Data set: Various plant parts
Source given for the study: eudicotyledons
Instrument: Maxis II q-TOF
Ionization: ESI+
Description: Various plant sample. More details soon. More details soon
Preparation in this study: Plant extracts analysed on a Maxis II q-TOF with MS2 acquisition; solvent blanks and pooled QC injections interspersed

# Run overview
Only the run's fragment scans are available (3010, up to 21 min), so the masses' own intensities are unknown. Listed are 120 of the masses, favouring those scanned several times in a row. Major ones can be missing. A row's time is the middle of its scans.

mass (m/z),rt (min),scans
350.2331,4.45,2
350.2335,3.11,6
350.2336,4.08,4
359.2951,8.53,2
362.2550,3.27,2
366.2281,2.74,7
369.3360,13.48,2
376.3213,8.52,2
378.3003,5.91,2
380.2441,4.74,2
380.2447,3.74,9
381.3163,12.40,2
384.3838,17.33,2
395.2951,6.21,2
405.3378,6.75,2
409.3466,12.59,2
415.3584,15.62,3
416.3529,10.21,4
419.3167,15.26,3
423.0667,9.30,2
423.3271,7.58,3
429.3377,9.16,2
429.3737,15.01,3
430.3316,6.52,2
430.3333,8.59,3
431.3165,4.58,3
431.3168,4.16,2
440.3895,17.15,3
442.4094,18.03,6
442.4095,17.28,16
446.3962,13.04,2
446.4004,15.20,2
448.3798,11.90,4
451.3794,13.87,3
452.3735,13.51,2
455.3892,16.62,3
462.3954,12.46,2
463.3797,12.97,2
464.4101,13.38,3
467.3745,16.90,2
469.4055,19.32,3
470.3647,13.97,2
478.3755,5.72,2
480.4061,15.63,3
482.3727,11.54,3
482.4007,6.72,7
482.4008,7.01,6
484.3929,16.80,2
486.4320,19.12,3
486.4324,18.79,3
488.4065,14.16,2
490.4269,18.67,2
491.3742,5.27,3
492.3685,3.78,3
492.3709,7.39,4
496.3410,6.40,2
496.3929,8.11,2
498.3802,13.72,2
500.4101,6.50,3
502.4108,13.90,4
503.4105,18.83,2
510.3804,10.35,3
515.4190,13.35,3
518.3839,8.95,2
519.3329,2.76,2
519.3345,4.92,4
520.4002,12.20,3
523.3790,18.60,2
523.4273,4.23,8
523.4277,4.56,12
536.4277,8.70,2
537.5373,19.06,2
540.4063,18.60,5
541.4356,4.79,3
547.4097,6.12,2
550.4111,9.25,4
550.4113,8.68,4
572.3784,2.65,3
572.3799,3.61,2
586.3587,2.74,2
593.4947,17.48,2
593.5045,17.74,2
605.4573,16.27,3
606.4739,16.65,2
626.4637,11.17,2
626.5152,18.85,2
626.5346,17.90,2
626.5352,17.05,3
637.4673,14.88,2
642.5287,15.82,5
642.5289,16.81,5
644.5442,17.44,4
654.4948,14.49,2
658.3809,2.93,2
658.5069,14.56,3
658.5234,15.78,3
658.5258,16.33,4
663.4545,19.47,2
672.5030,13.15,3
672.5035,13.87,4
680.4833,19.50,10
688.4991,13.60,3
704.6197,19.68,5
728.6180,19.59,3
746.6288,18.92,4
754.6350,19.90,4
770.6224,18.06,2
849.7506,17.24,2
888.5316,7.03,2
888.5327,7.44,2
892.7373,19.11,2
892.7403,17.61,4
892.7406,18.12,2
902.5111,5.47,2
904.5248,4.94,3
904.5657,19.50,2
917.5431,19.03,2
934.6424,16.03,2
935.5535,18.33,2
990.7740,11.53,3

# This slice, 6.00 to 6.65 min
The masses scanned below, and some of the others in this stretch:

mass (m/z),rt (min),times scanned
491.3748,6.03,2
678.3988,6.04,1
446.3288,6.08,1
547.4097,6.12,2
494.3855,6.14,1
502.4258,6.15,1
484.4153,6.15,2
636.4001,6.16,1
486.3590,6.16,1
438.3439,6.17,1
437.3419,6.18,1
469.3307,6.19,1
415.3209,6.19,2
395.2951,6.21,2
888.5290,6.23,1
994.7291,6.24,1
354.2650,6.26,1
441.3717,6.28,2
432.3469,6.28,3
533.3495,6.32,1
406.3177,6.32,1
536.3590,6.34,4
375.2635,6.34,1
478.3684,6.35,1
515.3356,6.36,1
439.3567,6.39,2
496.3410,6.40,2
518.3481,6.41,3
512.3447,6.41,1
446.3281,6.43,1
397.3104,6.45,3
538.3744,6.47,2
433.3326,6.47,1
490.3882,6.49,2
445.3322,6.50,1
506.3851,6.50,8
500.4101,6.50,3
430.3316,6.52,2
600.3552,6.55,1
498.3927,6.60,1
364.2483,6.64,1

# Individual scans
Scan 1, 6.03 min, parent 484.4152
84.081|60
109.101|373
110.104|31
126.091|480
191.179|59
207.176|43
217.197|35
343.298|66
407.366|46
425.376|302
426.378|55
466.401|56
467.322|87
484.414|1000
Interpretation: Likely formula C32H53NO2 ([M+H]+, ion C32H54NO2+).
Peaks:
- m/z 484.414 C32H54NO2+ precursor
- m/z 425.376 C30H49O+
- m/z 407.366 C30H47+
- m/z 343.298 C24H39O+
- m/z 191.179 C14H23+
- m/z 126.091 C7H12NO+
- m/z 109.101 C8H13+
- m/z 84.081 C5H10N+

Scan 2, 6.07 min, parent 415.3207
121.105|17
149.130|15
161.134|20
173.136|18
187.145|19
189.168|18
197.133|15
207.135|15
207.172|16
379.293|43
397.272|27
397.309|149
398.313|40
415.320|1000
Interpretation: Composition C27H43O3+; not identified further. This scan alone may not settle the call.

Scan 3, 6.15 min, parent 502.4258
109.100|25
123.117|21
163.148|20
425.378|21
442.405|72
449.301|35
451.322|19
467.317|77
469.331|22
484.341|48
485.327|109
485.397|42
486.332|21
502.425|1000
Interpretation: Losses from the precursor: NH3 to 485.397, C2H4O2 to 442.405. Fragments with one fitting formula: 109.100 C8H13+.

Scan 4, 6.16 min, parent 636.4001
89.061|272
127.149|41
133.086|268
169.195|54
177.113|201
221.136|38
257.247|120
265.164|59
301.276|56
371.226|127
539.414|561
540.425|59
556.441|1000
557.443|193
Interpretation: Ion formula probably C28H62NO12S+.

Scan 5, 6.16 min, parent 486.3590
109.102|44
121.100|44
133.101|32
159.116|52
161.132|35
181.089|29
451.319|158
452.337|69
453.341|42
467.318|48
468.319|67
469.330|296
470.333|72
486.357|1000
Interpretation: Ion formula probably C30H48NO4+.
Peaks:
- m/z 486.357 C30H48NO4+ precursor
- m/z 469.330 C30H45O4+
- m/z 451.319 C30H43O3+
- m/z 109.102 C8H13+
Chance of each structure for C30H44O4 [M+NH4]+:
- C=C(C)C1CCC2C(=CC3C(=C)C(C(C)CCC=C(C)C(=O)O)CCC32C)C1(C)CCC(=O)O 20%
- none of these 80%

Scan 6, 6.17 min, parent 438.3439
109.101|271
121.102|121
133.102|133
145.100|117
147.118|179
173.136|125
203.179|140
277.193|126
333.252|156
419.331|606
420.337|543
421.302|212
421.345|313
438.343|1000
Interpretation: Fragments with one fitting formula: 109.101 C8H13+.

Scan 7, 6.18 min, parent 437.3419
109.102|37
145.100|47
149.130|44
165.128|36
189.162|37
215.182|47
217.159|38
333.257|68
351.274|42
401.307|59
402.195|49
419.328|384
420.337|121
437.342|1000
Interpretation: Ion formula probably C30H45O2+.

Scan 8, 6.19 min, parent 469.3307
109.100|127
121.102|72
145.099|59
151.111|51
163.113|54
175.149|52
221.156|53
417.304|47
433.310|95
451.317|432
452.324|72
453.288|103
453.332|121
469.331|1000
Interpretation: Ion formula probably C30H45O4+.

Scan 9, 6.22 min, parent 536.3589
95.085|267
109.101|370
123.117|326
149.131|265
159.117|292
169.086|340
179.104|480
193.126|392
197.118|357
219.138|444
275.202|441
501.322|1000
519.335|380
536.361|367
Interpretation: Ion formula probably C30H50NO7+.

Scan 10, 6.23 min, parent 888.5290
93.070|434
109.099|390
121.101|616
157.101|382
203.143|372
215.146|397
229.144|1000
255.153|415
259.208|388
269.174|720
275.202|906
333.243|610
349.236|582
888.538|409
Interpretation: Fragments with one fitting formula: 157.101 C12H13+, 93.070 C7H9+.

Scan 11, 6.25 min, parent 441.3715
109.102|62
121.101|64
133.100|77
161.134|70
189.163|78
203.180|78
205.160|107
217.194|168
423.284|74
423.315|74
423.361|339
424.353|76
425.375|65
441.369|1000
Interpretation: Losses from the precursor: H2O to 423.361. Fragments with one fitting formula: 109.102 C8H13+.

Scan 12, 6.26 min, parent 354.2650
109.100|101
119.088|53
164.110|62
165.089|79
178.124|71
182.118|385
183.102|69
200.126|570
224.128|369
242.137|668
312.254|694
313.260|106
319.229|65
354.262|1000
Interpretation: Composition C20H36NO4+; not identified further.
Peaks:
- m/z 354.262 C20H36NO4+ precursor
- m/z 312.254 C18H34NO3+
- m/z 242.137 C12H20NO4+
- m/z 224.128 C12H18NO3+
- m/z 183.102 C10H15O3+
- m/z 182.118 C10H16NO2+
- m/z 109.100 C8H13+

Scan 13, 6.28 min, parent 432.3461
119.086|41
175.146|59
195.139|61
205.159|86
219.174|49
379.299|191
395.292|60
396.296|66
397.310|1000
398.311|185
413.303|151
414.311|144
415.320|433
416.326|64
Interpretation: Likely formula C27H42O3 ([M+NH4]+, ion C27H46NO3+).
Peaks:
- m/z 415.320 C27H43O3+
- m/z 414.311 C27H42O3+•
- m/z 397.310 C27H41O2+
- m/z 379.299 C27H39O+
- m/z 219.174 C15H23O+
- m/z 205.159 C14H21O+
- m/z 119.086 C9H11+

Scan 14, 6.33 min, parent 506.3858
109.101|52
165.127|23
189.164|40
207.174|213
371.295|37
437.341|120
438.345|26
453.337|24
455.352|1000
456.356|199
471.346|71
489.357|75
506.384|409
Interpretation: Likely formula C30H48O5 ([M+NH4]+, ion C30H52NO5+).

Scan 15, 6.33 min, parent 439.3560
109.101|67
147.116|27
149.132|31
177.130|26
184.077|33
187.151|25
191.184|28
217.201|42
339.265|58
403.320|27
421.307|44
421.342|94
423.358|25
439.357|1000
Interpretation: Fragments with one fitting formula: 109.101 C8H13+.

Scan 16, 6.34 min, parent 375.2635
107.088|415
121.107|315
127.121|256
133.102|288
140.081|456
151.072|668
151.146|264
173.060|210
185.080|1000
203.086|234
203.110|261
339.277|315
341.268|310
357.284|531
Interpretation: Unassigned.

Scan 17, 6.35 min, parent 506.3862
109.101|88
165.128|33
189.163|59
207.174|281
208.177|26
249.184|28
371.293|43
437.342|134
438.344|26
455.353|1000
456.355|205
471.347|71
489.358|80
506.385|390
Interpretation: Likely formula C30H48O5 ([M+NH4]+, ion C30H52NO5+).

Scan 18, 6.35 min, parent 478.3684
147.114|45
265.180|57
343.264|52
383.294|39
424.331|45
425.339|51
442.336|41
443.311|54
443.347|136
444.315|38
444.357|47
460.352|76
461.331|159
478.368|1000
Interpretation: Unassigned.

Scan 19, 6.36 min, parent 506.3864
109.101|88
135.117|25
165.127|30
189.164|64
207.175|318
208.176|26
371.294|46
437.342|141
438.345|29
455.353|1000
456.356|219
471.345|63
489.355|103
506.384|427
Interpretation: Likely formula C30H48O5 ([M+NH4]+, ion C30H52NO5+).

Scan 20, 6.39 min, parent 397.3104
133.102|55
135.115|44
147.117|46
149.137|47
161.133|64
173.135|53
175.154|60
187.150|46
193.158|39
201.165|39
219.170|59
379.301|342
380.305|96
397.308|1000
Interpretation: Ion formula probably C27H41O2+. This scan alone may not settle the call.
Peaks:
- m/z 397.308 C27H41O2+ precursor
- m/z 379.301 C27H39O+
- m/z 193.158 C13H21O+
Chance of each structure:
- 16-Dehydroepicalcitriol, C=C1C(=CC=C2CCCC3(C)C(C(C)CCCC(C)(C)O)=CCC23)CC(O)CC1O as [M+H-H2O]+ 11%
- C=C(C)C(=O)CCC(C)C1CCC2C(=CC=C3CC(O)CCC3=C)CCCC21C as [M+H]+ 5%
- C=C1CCC(O)CC1=CC=C1CCCC2(C)C(C(C)CC=CC(C)(C)O)=CCC12 as [M+H]+ 3%
- C=C1CCC(O)CC1=CC=C1CCCC2(C)C1CCC2C(C)C=CC(=O)C(C)C as [M+H]+ 3%
- C=C1CCC(O)CC1=CC=C1CCCC2(C)C1CCC2C(C)CC#CC(C)(C)O as [M+H]+ 3%
- none of these 75%

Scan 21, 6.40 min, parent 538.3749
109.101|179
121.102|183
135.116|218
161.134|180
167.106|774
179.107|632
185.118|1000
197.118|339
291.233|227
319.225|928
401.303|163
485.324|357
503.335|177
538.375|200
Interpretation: Ion formula probably C30H52NO7+.
Peaks:
- m/z 538.375 C30H52NO7+ precursor
- m/z 503.335 C30H47O6+
- m/z 485.324 C30H45O5+
- m/z 401.303 C26H41O3+
- m/z 291.233 C19H31O2+
- m/z 185.118 C10H17O3+
- m/z 179.107 C11H15O2+
- m/z 167.106 C10H15O2+
- m/z 109.101 C8H13+

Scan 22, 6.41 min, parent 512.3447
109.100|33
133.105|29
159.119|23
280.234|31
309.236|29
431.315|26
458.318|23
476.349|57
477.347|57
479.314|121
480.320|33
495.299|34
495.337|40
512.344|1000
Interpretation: Unassigned.

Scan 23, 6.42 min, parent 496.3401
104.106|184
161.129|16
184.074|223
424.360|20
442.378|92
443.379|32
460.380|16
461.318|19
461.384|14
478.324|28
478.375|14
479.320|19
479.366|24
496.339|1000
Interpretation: Lipid: LPC 16:0 (C24H50NO7P, [M+H]+).
Peaks:
- m/z 496.339 C24H51NO7P+ precursor
- m/z 184.074 C5H15NO4P+
- m/z 104.106 C5H14NO+

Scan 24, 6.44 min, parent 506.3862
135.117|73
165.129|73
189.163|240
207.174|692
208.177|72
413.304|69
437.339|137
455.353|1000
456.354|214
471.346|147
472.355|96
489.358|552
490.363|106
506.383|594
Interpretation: Likely formula C30H48O5 ([M+NH4]+, ion C30H52NO5+).
Peaks:
- m/z 506.383 C30H52NO5+ precursor
- m/z 489.358 C30H49O5+
- m/z 471.346 C30H47O4+
- m/z 413.304 C27H41O3+
- m/z 207.174 C14H23O+
- m/z 189.163 C14H21+

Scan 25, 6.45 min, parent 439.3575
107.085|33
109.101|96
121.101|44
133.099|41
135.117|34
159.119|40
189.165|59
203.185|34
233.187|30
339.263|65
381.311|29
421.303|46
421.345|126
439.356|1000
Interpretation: Composition C30H47O2+; not identified further.

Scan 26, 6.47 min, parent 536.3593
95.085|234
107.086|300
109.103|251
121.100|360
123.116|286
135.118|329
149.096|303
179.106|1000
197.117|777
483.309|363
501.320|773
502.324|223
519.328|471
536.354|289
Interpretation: Ion formula probably C30H50NO7+.
Peaks:
- m/z 536.354 C30H50NO7+ precursor
- m/z 501.320 C30H45O6+
- m/z 483.309 C30H43O5+
- m/z 197.117 C11H17O3+
- m/z 179.106 C11H15O2+
- m/z 149.096 C10H13O+
- m/z 107.086 C8H11+
- m/z 95.085 C7H11+

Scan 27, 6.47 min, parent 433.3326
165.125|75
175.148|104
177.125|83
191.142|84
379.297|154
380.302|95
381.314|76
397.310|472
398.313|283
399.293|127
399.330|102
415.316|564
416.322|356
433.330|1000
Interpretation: Composition C27H45O4+; not identified further.

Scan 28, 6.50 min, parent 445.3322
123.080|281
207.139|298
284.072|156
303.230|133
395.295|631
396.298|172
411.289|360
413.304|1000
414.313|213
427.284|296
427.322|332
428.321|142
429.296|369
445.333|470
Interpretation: Composition C28H45O4+; not identified further.
Peaks:
- m/z 445.333 C28H45O4+ precursor
- m/z 427.322 C28H43O3+
- m/z 414.313 C27H42O3+•
- m/z 413.304 C27H41O3+
- m/z 411.289 C27H39O3+
- m/z 395.295 C27H39O2+
- m/z 303.230 C20H31O2+
- m/z 123.080 C8H11O+
Chance of each structure for C28H44O4 [M+H]+:
- COC12CC3C4CC=C5CC(O)CCC5(C)C4CCC3(C)C1C(C)C1(CCC(C)CO1)O2 10%
- none of these 90%

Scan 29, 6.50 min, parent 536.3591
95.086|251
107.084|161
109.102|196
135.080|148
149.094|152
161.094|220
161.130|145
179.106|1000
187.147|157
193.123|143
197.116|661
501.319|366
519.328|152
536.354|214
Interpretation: Ion formula probably C30H50NO7+.
Peaks:
- m/z 536.354 C30H50NO7+ precursor
- m/z 501.319 C30H45O6+
- m/z 193.123 C12H17O2+
- m/z 179.106 C11H15O2+
- m/z 135.080 C9H11O+
- m/z 109.102 C8H13+
- m/z 95.086 C7H11+

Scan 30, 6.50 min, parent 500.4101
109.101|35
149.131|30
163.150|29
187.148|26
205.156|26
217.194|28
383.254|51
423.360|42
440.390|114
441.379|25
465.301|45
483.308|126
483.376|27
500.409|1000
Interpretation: Ion formula probably C32H54NO3+. This scan alone may not settle the call.

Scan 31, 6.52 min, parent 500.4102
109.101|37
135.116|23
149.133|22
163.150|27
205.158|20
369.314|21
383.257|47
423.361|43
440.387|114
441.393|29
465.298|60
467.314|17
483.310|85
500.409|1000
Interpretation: Ion formula probably C32H54NO3+. This scan alone may not settle the call.

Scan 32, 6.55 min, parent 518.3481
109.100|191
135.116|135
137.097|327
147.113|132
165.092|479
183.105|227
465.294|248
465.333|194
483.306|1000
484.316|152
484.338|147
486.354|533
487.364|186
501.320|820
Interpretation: Ion formula probably C30H48NO6+.

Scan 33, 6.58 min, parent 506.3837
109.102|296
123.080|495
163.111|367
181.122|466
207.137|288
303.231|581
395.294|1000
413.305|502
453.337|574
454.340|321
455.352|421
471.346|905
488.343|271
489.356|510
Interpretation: Composition C30H52NO5+; not identified further.
Peaks:
- m/z 489.356 C30H49O5+
- m/z 471.346 C30H47O4+
- m/z 453.337 C30H45O3+
- m/z 413.305 C27H41O3+
- m/z 395.294 C27H39O2+
- m/z 303.231 C20H31O2+
- m/z 207.137 C13H19O2+
- m/z 181.122 C11H17O2+
- m/z 163.111 C11H15O+
- m/z 123.080 C8H11O+
- m/z 109.102 C8H13+

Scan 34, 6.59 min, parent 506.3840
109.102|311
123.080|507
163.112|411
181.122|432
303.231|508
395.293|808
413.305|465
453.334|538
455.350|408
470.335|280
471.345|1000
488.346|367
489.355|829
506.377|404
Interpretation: Ion formula probably C30H52NO5+.
Peaks:
- m/z 489.355 C30H49O5+
- m/z 471.345 C30H47O4+
- m/z 453.334 C30H45O3+
- m/z 413.305 C27H41O3+
- m/z 395.293 C27H39O2+
- m/z 303.231 C20H31O2+
- m/z 181.122 C11H17O2+
- m/z 163.112 C11H15O+
- m/z 123.080 C8H11O+
- m/z 109.102 C8H13+

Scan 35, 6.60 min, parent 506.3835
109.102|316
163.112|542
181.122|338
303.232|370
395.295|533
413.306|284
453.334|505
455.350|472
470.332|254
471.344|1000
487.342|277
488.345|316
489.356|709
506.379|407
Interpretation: Composition C30H52NO5+; not identified further.
Peaks:
- m/z 506.379 C30H52NO5+ precursor
- m/z 489.356 C30H49O5+
- m/z 471.344 C30H47O4+
- m/z 453.334 C30H45O3+
- m/z 413.306 C27H41O3+
- m/z 395.295 C27H39O2+
- m/z 303.232 C20H31O2+
- m/z 181.122 C11H17O2+
- m/z 163.112 C11H15O+
- m/z 109.102 C8H13+

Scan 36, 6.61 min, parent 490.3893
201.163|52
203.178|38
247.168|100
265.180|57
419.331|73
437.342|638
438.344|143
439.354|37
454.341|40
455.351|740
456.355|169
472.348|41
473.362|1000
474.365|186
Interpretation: Composition C30H52NO4+; not identified further.
Peaks:
- m/z 473.362 C30H49O4+
- m/z 455.351 C30H47O3+
- m/z 437.342 C30H45O2+
- m/z 419.331 C30H43O+
- m/z 265.180 C16H25O3+
- m/z 247.168 C16H23O2+
- m/z 201.163 C15H21+

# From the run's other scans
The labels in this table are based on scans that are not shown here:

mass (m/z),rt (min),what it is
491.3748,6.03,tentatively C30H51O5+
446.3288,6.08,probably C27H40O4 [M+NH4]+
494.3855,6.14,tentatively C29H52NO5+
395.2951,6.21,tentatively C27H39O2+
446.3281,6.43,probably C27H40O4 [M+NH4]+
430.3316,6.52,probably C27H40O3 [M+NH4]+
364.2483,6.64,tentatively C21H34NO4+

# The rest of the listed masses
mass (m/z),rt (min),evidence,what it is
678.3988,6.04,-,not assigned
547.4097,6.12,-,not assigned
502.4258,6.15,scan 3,not assigned
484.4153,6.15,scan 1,probably C32H53NO2 [M+H]+
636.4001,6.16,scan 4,tentatively C28H62NO12S+
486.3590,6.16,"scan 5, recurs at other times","tentatively C30H48NO4+ (perhaps background, or a peak's tail)"
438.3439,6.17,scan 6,not assigned
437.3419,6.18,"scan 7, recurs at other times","tentatively C30H45O2+ (perhaps background, or a peak's tail)"
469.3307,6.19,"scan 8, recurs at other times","tentatively C30H45O4+ (perhaps background, or a peak's tail)"
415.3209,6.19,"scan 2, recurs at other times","probably C27H43O3+ (perhaps background, or a peak's tail)"
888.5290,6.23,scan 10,not assigned
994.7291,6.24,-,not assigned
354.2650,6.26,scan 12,C20H36NO4+
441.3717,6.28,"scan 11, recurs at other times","not assigned (perhaps background, or a peak's tail)"
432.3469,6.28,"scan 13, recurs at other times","probably C27H42O3 [M+NH4]+ (perhaps background, or a peak's tail)"
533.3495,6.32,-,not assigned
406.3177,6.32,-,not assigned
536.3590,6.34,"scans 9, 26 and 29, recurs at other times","tentatively C30H50NO7+ (perhaps background, or a peak's tail)"
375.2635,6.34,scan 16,not assigned
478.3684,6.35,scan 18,not assigned
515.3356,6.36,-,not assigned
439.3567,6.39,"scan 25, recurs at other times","probably C30H47O2+ (perhaps background, or a peak's tail)"
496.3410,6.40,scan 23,"LPC 16:0, C24H50NO7P [M+H]+"
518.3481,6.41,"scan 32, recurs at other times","tentatively C30H48NO6+ (perhaps background, or a peak's tail)"
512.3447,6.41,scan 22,not assigned
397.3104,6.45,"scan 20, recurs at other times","tentatively C27H41O2+ (perhaps background, or a peak's tail)"
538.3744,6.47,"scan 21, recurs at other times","tentatively C30H52NO7+ (perhaps background, or a peak's tail)"
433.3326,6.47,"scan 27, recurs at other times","probably C27H45O4+ (perhaps background, or a peak's tail)"
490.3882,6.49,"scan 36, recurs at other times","C30H52NO4+ (perhaps background, or a peak's tail)"
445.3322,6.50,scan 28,C28H45O4+
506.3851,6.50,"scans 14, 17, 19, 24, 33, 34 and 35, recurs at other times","probably C30H48O5 [M+NH4]+ (perhaps background, or a peak's tail)"
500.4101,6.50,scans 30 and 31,tentatively C32H54NO3+
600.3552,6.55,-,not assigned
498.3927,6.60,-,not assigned